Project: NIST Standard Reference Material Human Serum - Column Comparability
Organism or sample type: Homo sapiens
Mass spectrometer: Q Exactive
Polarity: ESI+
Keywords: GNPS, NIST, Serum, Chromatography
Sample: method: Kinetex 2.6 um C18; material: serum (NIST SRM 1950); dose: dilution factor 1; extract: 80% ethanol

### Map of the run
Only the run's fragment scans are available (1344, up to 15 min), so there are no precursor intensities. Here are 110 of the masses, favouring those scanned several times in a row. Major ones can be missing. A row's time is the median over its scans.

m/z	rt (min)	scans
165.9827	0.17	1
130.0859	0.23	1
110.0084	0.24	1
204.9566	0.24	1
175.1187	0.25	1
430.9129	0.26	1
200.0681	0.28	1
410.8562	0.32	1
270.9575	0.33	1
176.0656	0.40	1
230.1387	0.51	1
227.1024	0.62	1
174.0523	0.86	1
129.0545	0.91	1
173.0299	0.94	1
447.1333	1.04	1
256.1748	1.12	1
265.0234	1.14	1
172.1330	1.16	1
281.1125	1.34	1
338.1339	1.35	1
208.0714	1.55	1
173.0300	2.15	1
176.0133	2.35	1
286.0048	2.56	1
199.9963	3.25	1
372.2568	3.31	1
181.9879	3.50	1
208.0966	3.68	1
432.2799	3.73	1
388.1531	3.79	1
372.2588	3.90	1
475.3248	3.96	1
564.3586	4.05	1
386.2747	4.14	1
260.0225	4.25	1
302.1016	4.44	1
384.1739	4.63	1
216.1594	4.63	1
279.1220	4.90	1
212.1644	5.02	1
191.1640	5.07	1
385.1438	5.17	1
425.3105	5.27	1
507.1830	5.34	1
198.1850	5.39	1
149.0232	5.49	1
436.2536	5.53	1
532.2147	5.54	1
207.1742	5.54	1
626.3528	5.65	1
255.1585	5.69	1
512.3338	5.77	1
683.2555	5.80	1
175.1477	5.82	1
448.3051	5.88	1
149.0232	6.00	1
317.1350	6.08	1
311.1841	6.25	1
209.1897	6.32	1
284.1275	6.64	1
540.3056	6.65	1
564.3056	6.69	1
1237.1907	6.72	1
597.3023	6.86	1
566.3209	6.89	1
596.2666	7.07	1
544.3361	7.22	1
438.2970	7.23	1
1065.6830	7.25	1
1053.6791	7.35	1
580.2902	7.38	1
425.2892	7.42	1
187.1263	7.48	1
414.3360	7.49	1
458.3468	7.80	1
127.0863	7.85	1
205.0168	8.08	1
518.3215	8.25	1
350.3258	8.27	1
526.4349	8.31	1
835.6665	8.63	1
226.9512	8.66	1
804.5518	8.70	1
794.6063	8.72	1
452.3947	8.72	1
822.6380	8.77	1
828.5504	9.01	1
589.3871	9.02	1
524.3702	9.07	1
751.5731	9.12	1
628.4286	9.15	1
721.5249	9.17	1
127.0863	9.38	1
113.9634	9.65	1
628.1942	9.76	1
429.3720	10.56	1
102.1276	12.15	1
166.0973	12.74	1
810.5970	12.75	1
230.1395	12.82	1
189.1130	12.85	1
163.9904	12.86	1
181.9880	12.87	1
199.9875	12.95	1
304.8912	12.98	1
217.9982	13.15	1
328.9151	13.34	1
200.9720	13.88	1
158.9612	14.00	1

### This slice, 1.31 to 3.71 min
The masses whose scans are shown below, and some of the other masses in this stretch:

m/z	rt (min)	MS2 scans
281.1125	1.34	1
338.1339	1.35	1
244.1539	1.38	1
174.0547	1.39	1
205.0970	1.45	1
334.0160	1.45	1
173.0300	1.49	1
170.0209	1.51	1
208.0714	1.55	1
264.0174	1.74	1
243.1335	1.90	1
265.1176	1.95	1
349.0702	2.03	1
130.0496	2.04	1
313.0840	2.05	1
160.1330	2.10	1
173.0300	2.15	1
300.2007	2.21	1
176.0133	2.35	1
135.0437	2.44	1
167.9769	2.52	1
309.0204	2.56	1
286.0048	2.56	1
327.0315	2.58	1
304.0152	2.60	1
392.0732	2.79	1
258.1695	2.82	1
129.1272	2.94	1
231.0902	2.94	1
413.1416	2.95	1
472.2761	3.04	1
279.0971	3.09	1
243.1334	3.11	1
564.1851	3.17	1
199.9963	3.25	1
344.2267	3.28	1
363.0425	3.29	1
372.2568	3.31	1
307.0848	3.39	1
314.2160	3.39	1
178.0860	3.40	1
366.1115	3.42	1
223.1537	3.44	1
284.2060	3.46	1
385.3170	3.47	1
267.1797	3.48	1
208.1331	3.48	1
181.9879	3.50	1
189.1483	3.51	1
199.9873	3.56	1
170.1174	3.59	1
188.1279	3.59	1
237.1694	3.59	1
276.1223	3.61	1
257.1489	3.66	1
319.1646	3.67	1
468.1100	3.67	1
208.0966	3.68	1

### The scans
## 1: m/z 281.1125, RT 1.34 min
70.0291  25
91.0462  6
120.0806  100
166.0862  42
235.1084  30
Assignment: [M+H]+ of C13H16N2O5; probably Asp-Phe, NC(CC(=O)O)C(=O)NC(Cc1ccccc1)C(=O)O or a near isomer. Confidence 0.80. Class: Carboxylic acids and derivatives.
Peak formulas, by exact mass:
  70.0291 = C3H4NO+
  120.0806 = C8H10N+
  166.0862 = C9H12NO2+
  235.1084 = C12H15N2O3+ (loss of CH2O2)
Structure candidates for C13H16N2O5 [M+H]+, most likely first:
  0.38 Asp-Phe, NC(CC(=O)O)C(=O)NC(Cc1ccccc1)C(=O)O
  0.09 H-phe-asp-oh, NC(Cc1ccccc1)C(=O)NC(CC(=O)O)C(=O)O
  0.05 beta-aspartyl-phenylalanine, NC(CC(=O)NC(Cc1ccccc1)C(=O)O)C(=O)O
  0.48 not listed

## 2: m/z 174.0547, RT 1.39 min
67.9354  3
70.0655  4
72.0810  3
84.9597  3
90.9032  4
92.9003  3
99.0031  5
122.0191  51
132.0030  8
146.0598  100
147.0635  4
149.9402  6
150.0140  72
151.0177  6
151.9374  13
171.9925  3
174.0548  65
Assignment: Ion C10H8NO2+, likely [M+H]+ of C10H7NO2; structure open.

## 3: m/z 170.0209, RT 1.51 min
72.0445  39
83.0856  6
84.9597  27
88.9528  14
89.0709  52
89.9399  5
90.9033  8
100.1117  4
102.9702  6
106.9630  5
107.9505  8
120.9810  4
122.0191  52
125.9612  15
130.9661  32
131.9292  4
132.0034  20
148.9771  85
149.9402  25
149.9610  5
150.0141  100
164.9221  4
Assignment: Reads as inorganic or metal-containing ion. Confidence 0.80.

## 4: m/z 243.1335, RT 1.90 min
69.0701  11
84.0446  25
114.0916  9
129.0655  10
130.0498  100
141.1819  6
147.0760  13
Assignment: Ion C11H19N2O4+, likely [M+H]+ of C11H18N2O4; structure open. Confidence 0.73. Class: Carboxylic acids and derivatives.
Peak formulas, by exact mass:
  69.0701 = C5H9+
  84.0446 = C4H6NO+
  114.0916 = C6H12NO+
  129.0655 = C5H9N2O2+
  130.0498 = C5H8NO3+
  147.0760 = C5H11N2O3+ (loss of C6H8O)

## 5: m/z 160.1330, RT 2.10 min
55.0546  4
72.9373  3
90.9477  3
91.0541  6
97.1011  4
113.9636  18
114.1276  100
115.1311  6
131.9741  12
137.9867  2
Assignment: Ion formula C8H18NO2+; adduct and structure open. Confidence 1.00. Class: Carboxylic acids and derivatives.
Peak formulas, by exact mass:
  114.1276 = C7H16N+ (loss of CH2O2)

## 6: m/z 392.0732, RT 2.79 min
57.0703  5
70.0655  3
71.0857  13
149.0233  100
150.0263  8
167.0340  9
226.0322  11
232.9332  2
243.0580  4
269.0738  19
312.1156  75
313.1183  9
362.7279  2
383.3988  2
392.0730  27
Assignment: Ion C17H18N3O4S2+, likely [M+H]+ of C17H17N3O4S2; structure open. Confidence 0.93. Class: Benzothiazepines.
Peak formulas, by exact mass:
  57.0703 = C4H9+
  71.0857 = C5H11+
  149.0233 = C8H5O3+
  167.0340 = C8H7O4+
  243.0580 = C13H11N2OS+
  269.0738 = C15H13N2OS+
  312.1156 = C17H18N3OS+ (loss of SO3)
  392.0730 = C17H18N3O4S2+ precursor
Structure candidates for C17H17N3O4S2 [M+H]+, most likely first:
  0.18 O=S(=O)(O)Oc1ccc2c(c1)Sc1ccccc1C(N1CCNCC1)=N2 (in silico)
  0.82 not listed

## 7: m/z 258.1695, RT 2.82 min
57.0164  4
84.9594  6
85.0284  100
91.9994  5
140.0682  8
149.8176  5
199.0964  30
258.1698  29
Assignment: Ion formula C13H24NO4+; adduct and structure open. Confidence 1.00. Class: Fatty Acyls.
Peak formulas, by exact mass:
  85.0284 = C4H5O2+
  199.0964 = C10H15O4+ (loss of C3H9N)
  258.1698 = C13H24NO4+ precursor

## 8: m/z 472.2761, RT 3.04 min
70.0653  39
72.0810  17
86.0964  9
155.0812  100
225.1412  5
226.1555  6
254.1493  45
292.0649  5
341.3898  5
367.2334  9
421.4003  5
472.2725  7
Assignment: Ion C21H38N5O7+, likely [M+H]+ of C21H37N5O7; structure open. Confidence 0.97. Class: Polypeptides.
Peak formulas, by exact mass:
  70.0653 = C4H8N+
  72.0810 = C4H10N+
  86.0964 = C5H12N+
  155.0812 = C7H11N2O2+
  226.1555 = C11H20N3O2+
  254.1493 = C12H20N3O3+
  367.2334 = C18H31N4O4+
  472.2725 = C21H38N5O7+ precursor
Structure candidates for C21H37N5O7 [M+H]+, most likely first:
  0.10 CCC(C)C(NC(=O)C(NC(=O)CNC(=O)C1CCCN1)C(C)C)C(=O)NC(CO)C(=O)O (in silico)
  0.04 CC(C)CC(NC(=O)C(NC(=O)CNC(=O)C1CCCN1)C(C)C)C(=O)NC(CO)C(=O)O (in silico)
  0.86 not listed

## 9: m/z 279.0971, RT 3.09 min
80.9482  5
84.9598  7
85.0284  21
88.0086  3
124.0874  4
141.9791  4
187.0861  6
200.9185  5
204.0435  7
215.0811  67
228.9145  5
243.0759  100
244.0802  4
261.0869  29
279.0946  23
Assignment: Level 4: C13H14N2O5 | [M+H]+.
Peak formulas, by exact mass:
  85.0284 = C4H5O2+
  187.0861 = C11H11N2O+ (loss of C2H4O4)
  215.0811 = C12H11N2O2+ (loss of CH2O2 + H2O)
  243.0759 = C13H11N2O3+ (loss of 2 H2O)
  261.0869 = C13H13N2O4+ (loss of H2O)
  279.0946 = C13H15N2O5+ precursor

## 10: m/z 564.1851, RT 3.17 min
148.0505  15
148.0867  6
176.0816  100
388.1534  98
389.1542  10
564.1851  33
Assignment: Ion C25H31ClN5O8+, likely [M+H]+ of C25H30ClN5O8; structure open. Confidence 0.96. Class: Diazinanes.
Peak formulas, by exact mass:
  148.0505 = C7H6N3O+
  148.0867 = C8H10N3+
  176.0816 = C9H10N3O+
  388.1534 = C19H23ClN5O2+
  564.1851 = C25H31ClN5O8+ precursor
Structure candidates for C25H30ClN5O8 [M+H]+, most likely first:
  0.21 O=C(O)C1OC(Oc2ccc(N3CCN(CCCn4nc5ccccn5c4=O)CC3)cc2Cl)C(O)C(O)C1O (in silico)
  0.79 not listed

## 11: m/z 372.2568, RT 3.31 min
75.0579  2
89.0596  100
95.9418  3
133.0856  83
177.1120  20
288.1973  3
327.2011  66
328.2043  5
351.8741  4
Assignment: Ion C16H38NO8+, likely [M+NH4]+ of C16H34O8; structure open. Confidence 0.87. Class: Organooxygen compounds.
Peak formulas, by exact mass:
  89.0596 = C4H9O2+
  133.0856 = C6H13O3+
  177.1120 = C8H17O4+
  327.2011 = C14H31O8+ (loss of C2H7N)

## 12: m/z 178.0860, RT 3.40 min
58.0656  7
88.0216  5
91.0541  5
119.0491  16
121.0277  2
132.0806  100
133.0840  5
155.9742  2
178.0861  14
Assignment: Ion C10H12NO2+, likely [M+H]+ of C10H11NO2; structure open. Confidence 0.95.
Peak formulas, by exact mass:
  58.0656 = C3H8N+
  91.0541 = C7H7+ (loss of C3H5NO2)
  119.0491 = C8H7O+ (loss of C2H5NO)
  132.0806 = C9H10N+ (loss of CH2O2)
  178.0861 = C10H12NO2+ precursor
Structure candidates for C10H11NO2 [M+H]+, most likely first:
  0.07 1,2,3,4-Tetrahydroisoquinoline-3-carboxylic acid, O=C(O)C1Cc2ccccc2CN1
  0.03 O=C(O)C1NCCc2ccccc21
  0.90 not listed

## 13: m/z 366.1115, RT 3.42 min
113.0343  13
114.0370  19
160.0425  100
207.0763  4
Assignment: Ion C16H20N3O5S+, likely [M+H]+ of C16H19N3O5S; structure open. Confidence 0.99. Class: Peptidomimetics.
Peak formulas, by exact mass:
  113.0343 = C4H5N2O2+
  114.0370 = C5H8NS+
  160.0425 = C6H10NO2S+
  207.0763 = C10H11N2O3+
Structure candidates for C16H19N3O5S [M+H]+, most likely first:
  0.18 amoxicillin diketopiperazine, CC1(C)SC(C2NC(=O)C(c3ccc(O)cc3)NC2=O)NC1C(=O)O
  0.82 not listed

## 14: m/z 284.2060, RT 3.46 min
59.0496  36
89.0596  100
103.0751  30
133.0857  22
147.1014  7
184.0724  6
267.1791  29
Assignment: Ion C12H30NO6+, likely [M+NH4]+ of C12H26O6; structure open. Confidence 0.99. Class: Organooxygen compounds.
Peak formulas, by exact mass:
  59.0496 = C3H7O+
  89.0596 = C4H9O2+
  103.0751 = C5H11O2+
  133.0857 = C6H13O3+
  147.1014 = C7H15O3+
  267.1791 = C12H27O6+ (loss of NH3)
Structure candidates for C12H26O6 [M+NH4]+, most likely first:
  0.05 CC(CO)OCC(C)OCCOCCOCCO (in silico)
  0.05 CC(O)COC(C)COCCOCCOCCO (in silico)
  0.03 COCCOCCOCCOCCOC(C)CO
  0.87 not listed

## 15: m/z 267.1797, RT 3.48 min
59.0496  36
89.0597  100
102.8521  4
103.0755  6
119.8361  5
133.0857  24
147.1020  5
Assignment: Comes out with scan 14, and together they fit one molecule, C12H26O6, as [M+NH4]+ there and [M+H]+ here. That would make the ion C12H27O6+.
Peak formulas, by exact mass:
  59.0496 = C3H7O+
  89.0597 = C4H9O2+
  103.0755 = C5H11O2+
  133.0857 = C6H13O3+
  147.1020 = C7H15O3+

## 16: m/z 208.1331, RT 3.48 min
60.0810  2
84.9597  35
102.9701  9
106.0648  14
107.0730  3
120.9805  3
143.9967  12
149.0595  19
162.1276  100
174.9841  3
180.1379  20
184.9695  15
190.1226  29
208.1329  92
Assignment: Ion formula C12H18NO2+; adduct and structure open. Confidence 1.00. Class: Pyridines and derivatives.
Peak formulas, by exact mass:
  106.0648 = C7H8N+
  149.0595 = C9H9O2+ (loss of C3H9N)
  162.1276 = C11H16N+ (loss of CH2O2)
  180.1379 = C11H18NO+ (loss of CO)
  190.1226 = C12H16NO+ (loss of H2O)
  208.1329 = C12H18NO2+ precursor

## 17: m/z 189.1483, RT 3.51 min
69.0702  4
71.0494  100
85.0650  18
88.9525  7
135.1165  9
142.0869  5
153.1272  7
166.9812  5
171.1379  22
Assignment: Ion C10H21O3+, likely [M+H]+ of C10H20O3; structure open. Confidence 0.92.
Peak formulas, by exact mass:
  69.0702 = C5H9+
  71.0494 = C4H7O+
  85.0650 = C5H9O+
  135.1165 = C10H15+ (loss of 3 H2O)
  153.1272 = C10H17O+ (loss of 2 H2O)
  171.1379 = C10H19O2+ (loss of H2O)

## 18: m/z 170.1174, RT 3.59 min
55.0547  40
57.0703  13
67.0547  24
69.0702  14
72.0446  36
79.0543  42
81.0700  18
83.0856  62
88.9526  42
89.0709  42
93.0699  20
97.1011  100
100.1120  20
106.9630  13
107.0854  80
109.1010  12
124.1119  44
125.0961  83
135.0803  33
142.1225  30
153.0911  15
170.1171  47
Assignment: Ion formula C9H16NO2+; adduct and structure open. Confidence 1.00.
Peak formulas, by exact mass:
  55.0547 = C4H7+
  57.0703 = C4H9+
  67.0547 = C5H7+
  69.0702 = C5H9+
  72.0446 = C3H6NO+ (loss of C6H10O)
  79.0543 = C6H7+ (loss of C3H9NO2)
  81.0700 = C6H9+ (loss of C3H7NO2)
  83.0856 = C6H11+ (loss of C3H5NO2)
  93.0699 = C7H9+ (loss of C2H7NO2)
  97.1011 = C7H13+ (loss of C2H3NO2)
  100.1120 = C6H14N+ (loss of C3H2O2)
  107.0854 = C8H11+ (loss of CH5NO2)
  109.1010 = C8H13+ (loss of CH3NO2)
  124.1119 = C8H14N+ (loss of CH2O2)
  125.0961 = C8H13O+ (loss of CH3NO)
  135.0803 = C9H11O+ (loss of H2O + NH3)
  142.1225 = C8H16NO+ (loss of CO)
  153.0911 = C9H13O2+ (loss of NH3)
  170.1171 = C9H16NO2+ precursor

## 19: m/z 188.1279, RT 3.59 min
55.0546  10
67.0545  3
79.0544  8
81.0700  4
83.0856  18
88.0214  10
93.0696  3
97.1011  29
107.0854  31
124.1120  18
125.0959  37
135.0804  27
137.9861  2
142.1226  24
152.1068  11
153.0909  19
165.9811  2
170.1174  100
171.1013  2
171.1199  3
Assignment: Tentatively 9-amino-9-oxononanoic acid, NC(=O)CCCCCCCC(=O)O (C9H17NO3, [M+H]+). Confidence 0.53. Class: Fatty Acyls.
Peak formulas, by exact mass:
  55.0546 = C4H7+
  79.0544 = C6H7+
  83.0856 = C6H11+
  97.1011 = C7H13+ (loss of C2H5NO3)
  107.0854 = C8H11+
  124.1120 = C8H14N+ (loss of CH2O2 + H2O)
  125.0959 = C8H13O+ (loss of CH5NO2)
  135.0804 = C9H11O+ (loss of 2 H2O + NH3)
  142.1226 = C8H16NO+ (loss of CH2O2)
  152.1068 = C9H14NO+ (loss of 2 H2O)
  153.0909 = C9H13O2+ (loss of H2O + NH3)
  170.1174 = C9H16NO2+ (loss of H2O)
Structure candidates for C9H17NO3 [M+H]+, most likely first:
  0.53 9-amino-9-oxononanoic acid, NC(=O)CCCCCCCC(=O)O
  0.07 8-amino-7-oxononanoic acid, CC(N)C(=O)CCCCCC(=O)O
  0.05 8-amino-2-methyl-8-oxooctanoic acid, CC(CCCCCC(N)=O)C(=O)O
  0.35 not listed

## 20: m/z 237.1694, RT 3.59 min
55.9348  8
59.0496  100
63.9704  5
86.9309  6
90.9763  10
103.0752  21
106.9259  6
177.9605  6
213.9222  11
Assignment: Ion C11H25O5+, likely [M+H]+ of C11H24O5; structure open. Confidence 0.96. Class: Organooxygen compounds.
Peak formulas, by exact mass:
  59.0496 = C3H7O+
  103.0752 = C5H11O2+
Structure candidates for C11H24O5 [M+H]+, most likely first:
  0.11 1-[1-[2-(2-methoxyethoxy)ethoxy]propan-2-yloxy]propan-2-ol, COCCOCCOCC(C)OCC(C)O
  0.06 COCCOCCOCC(C)OCCOC (in silico)
  0.04 COCCOCCCOCCOCCOC (in silico)
  0.04 2-[2-[2-(2-methoxyethoxy)ethoxy]propoxy]propan-1-ol, COCCOCCOC(C)COC(C)CO
  0.75 not listed

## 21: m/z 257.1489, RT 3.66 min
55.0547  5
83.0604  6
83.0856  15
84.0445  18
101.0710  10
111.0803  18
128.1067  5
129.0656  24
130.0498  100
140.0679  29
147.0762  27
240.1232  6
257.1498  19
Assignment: Ion C12H21N2O4+, likely [M+H]+ of C12H20N2O4; structure open. Confidence 0.73. Class: Carboxylic acids and derivatives.
Peak formulas, by exact mass:
  55.0547 = C4H7+
  83.0604 = C4H7N2+
  83.0856 = C6H11+
  84.0445 = C4H6NO+
  101.0710 = C4H9N2O+
  111.0803 = C7H11O+
  128.1067 = C7H14NO+
  129.0656 = C5H9N2O2+
  130.0498 = C5H8NO3+
  147.0762 = C5H11N2O3+
  240.1232 = C12H18NO4+ (loss of NH3)
  257.1498 = C12H21N2O4+ precursor
Structure candidates for C12H20N2O4 [M+H]+, most likely first:
  0.17 N(2)-[(2E)-3-methylhex-2-enoyl]-glutamine, CCCC(C)=CC(=O)NC(CCC(N)=O)C(=O)O
  0.06 5-amino-2-(hept-2-enoylamino)-5-oxopentanoic acid, CCCCC=CC(=O)NC(CCC(N)=O)C(=O)O (in silico)
  0.77 not listed

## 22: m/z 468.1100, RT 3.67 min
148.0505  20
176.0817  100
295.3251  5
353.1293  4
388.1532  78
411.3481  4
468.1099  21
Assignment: Ion C19H23ClN5O5S+, likely [M+H]+ of C19H22ClN5O5S; structure open. Confidence 0.96. Class: Diazinanes.
Peak formulas, by exact mass:
  148.0505 = C7H6N3O+
  176.0817 = C9H10N3O+
  388.1532 = C19H23ClN5O2+ (loss of SO3)
  468.1099 = C19H23ClN5O5S+ precursor
Structure candidates for C19H22ClN5O5S [M+H]+, most likely first:
  0.14 O=c1n(CCCN2CCN(c3ccc(OS(=O)(=O)O)c(Cl)c3)CC2)nc2ccccn12 (in silico)
  0.08 O=c1n(CCCN2CCN(c3ccc(Cl)c(OS(=O)(=O)O)c3)CC2)nc2ccccn12 (in silico)
  0.78 not listed

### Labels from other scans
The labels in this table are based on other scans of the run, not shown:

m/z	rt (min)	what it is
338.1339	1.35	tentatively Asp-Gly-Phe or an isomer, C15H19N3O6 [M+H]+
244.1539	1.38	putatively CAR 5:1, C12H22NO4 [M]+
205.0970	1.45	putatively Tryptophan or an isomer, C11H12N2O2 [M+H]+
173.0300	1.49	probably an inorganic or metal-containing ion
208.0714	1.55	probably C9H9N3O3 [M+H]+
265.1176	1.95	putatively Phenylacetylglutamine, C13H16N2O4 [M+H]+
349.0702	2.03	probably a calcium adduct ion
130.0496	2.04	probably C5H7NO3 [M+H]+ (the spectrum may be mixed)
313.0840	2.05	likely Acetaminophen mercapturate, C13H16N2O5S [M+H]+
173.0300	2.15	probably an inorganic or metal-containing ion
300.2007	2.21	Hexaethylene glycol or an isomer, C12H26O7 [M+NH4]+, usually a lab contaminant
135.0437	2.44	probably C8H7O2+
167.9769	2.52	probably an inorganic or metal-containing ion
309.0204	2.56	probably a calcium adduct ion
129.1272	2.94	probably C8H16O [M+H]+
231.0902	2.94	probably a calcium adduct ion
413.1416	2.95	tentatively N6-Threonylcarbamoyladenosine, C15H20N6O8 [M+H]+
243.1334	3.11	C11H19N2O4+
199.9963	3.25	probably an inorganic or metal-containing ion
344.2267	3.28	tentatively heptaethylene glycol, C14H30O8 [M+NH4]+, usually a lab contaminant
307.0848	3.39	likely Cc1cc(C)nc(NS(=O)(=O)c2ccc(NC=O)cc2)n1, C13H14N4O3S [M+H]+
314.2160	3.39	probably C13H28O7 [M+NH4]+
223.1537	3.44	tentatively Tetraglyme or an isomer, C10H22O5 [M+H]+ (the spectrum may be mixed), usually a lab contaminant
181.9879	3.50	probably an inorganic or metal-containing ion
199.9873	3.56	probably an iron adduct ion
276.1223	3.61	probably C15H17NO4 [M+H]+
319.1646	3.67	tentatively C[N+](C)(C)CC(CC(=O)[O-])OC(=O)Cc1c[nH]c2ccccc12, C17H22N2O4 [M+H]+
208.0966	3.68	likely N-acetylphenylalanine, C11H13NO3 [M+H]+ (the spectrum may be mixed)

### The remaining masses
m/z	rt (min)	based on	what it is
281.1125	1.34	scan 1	likely Asp-Phe or an isomer, C13H16N2O5 [M+H]+
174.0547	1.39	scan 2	probably C10H7NO2 [M+H]+
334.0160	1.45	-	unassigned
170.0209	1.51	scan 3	probably an inorganic or metal-containing ion
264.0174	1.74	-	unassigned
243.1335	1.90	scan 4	probably C11H18N2O4 [M+H]+
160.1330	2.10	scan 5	C8H18NO2+
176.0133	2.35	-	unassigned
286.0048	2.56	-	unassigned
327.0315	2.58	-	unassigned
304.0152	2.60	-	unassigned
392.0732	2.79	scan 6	probably C17H17N3O4S2 [M+H]+
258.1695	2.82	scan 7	C13H24NO4+
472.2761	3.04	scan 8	probably C21H37N5O7 [M+H]+
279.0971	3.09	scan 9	probably C13H14N2O5 [M+H]+
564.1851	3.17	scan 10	probably C25H30ClN5O8 [M+H]+
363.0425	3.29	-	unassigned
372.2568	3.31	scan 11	probably C16H34O8 [M+NH4]+
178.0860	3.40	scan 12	probably C10H11NO2 [M+H]+
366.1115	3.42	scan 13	probably C16H19N3O5S [M+H]+
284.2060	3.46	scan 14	probably C12H26O6 [M+NH4]+
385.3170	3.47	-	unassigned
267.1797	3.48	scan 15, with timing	probably [M+H]+ of the molecule that gives 284.2060 (C12H26O6)
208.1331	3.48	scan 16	C12H18NO2+
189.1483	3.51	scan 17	probably C10H20O3 [M+H]+
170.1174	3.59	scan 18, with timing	probably [M+H-H2O]+ of the molecule that gives 188.1279 (tentatively 9-amino-9-oxononanoic acid)
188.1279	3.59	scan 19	tentatively 9-amino-9-oxononanoic acid, C9H17NO3 [M+H]+
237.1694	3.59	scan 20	probably C11H24O5 [M+H]+
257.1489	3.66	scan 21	probably C12H20N2O4 [M+H]+
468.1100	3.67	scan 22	probably C19H22ClN5O5S [M+H]+

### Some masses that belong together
- At 3.46 min, 2 masses probably come from one molecule, C12H26O6: 284.2060 [M+NH4]+ and 267.1797 [M+H]+.
- At 3.59 min, 2 masses probably come from one molecule, tentatively 9-amino-9-oxononanoic acid (C9H17NO3): 188.1279 [M+H]+ and 170.1174 [M+H-H2O]+.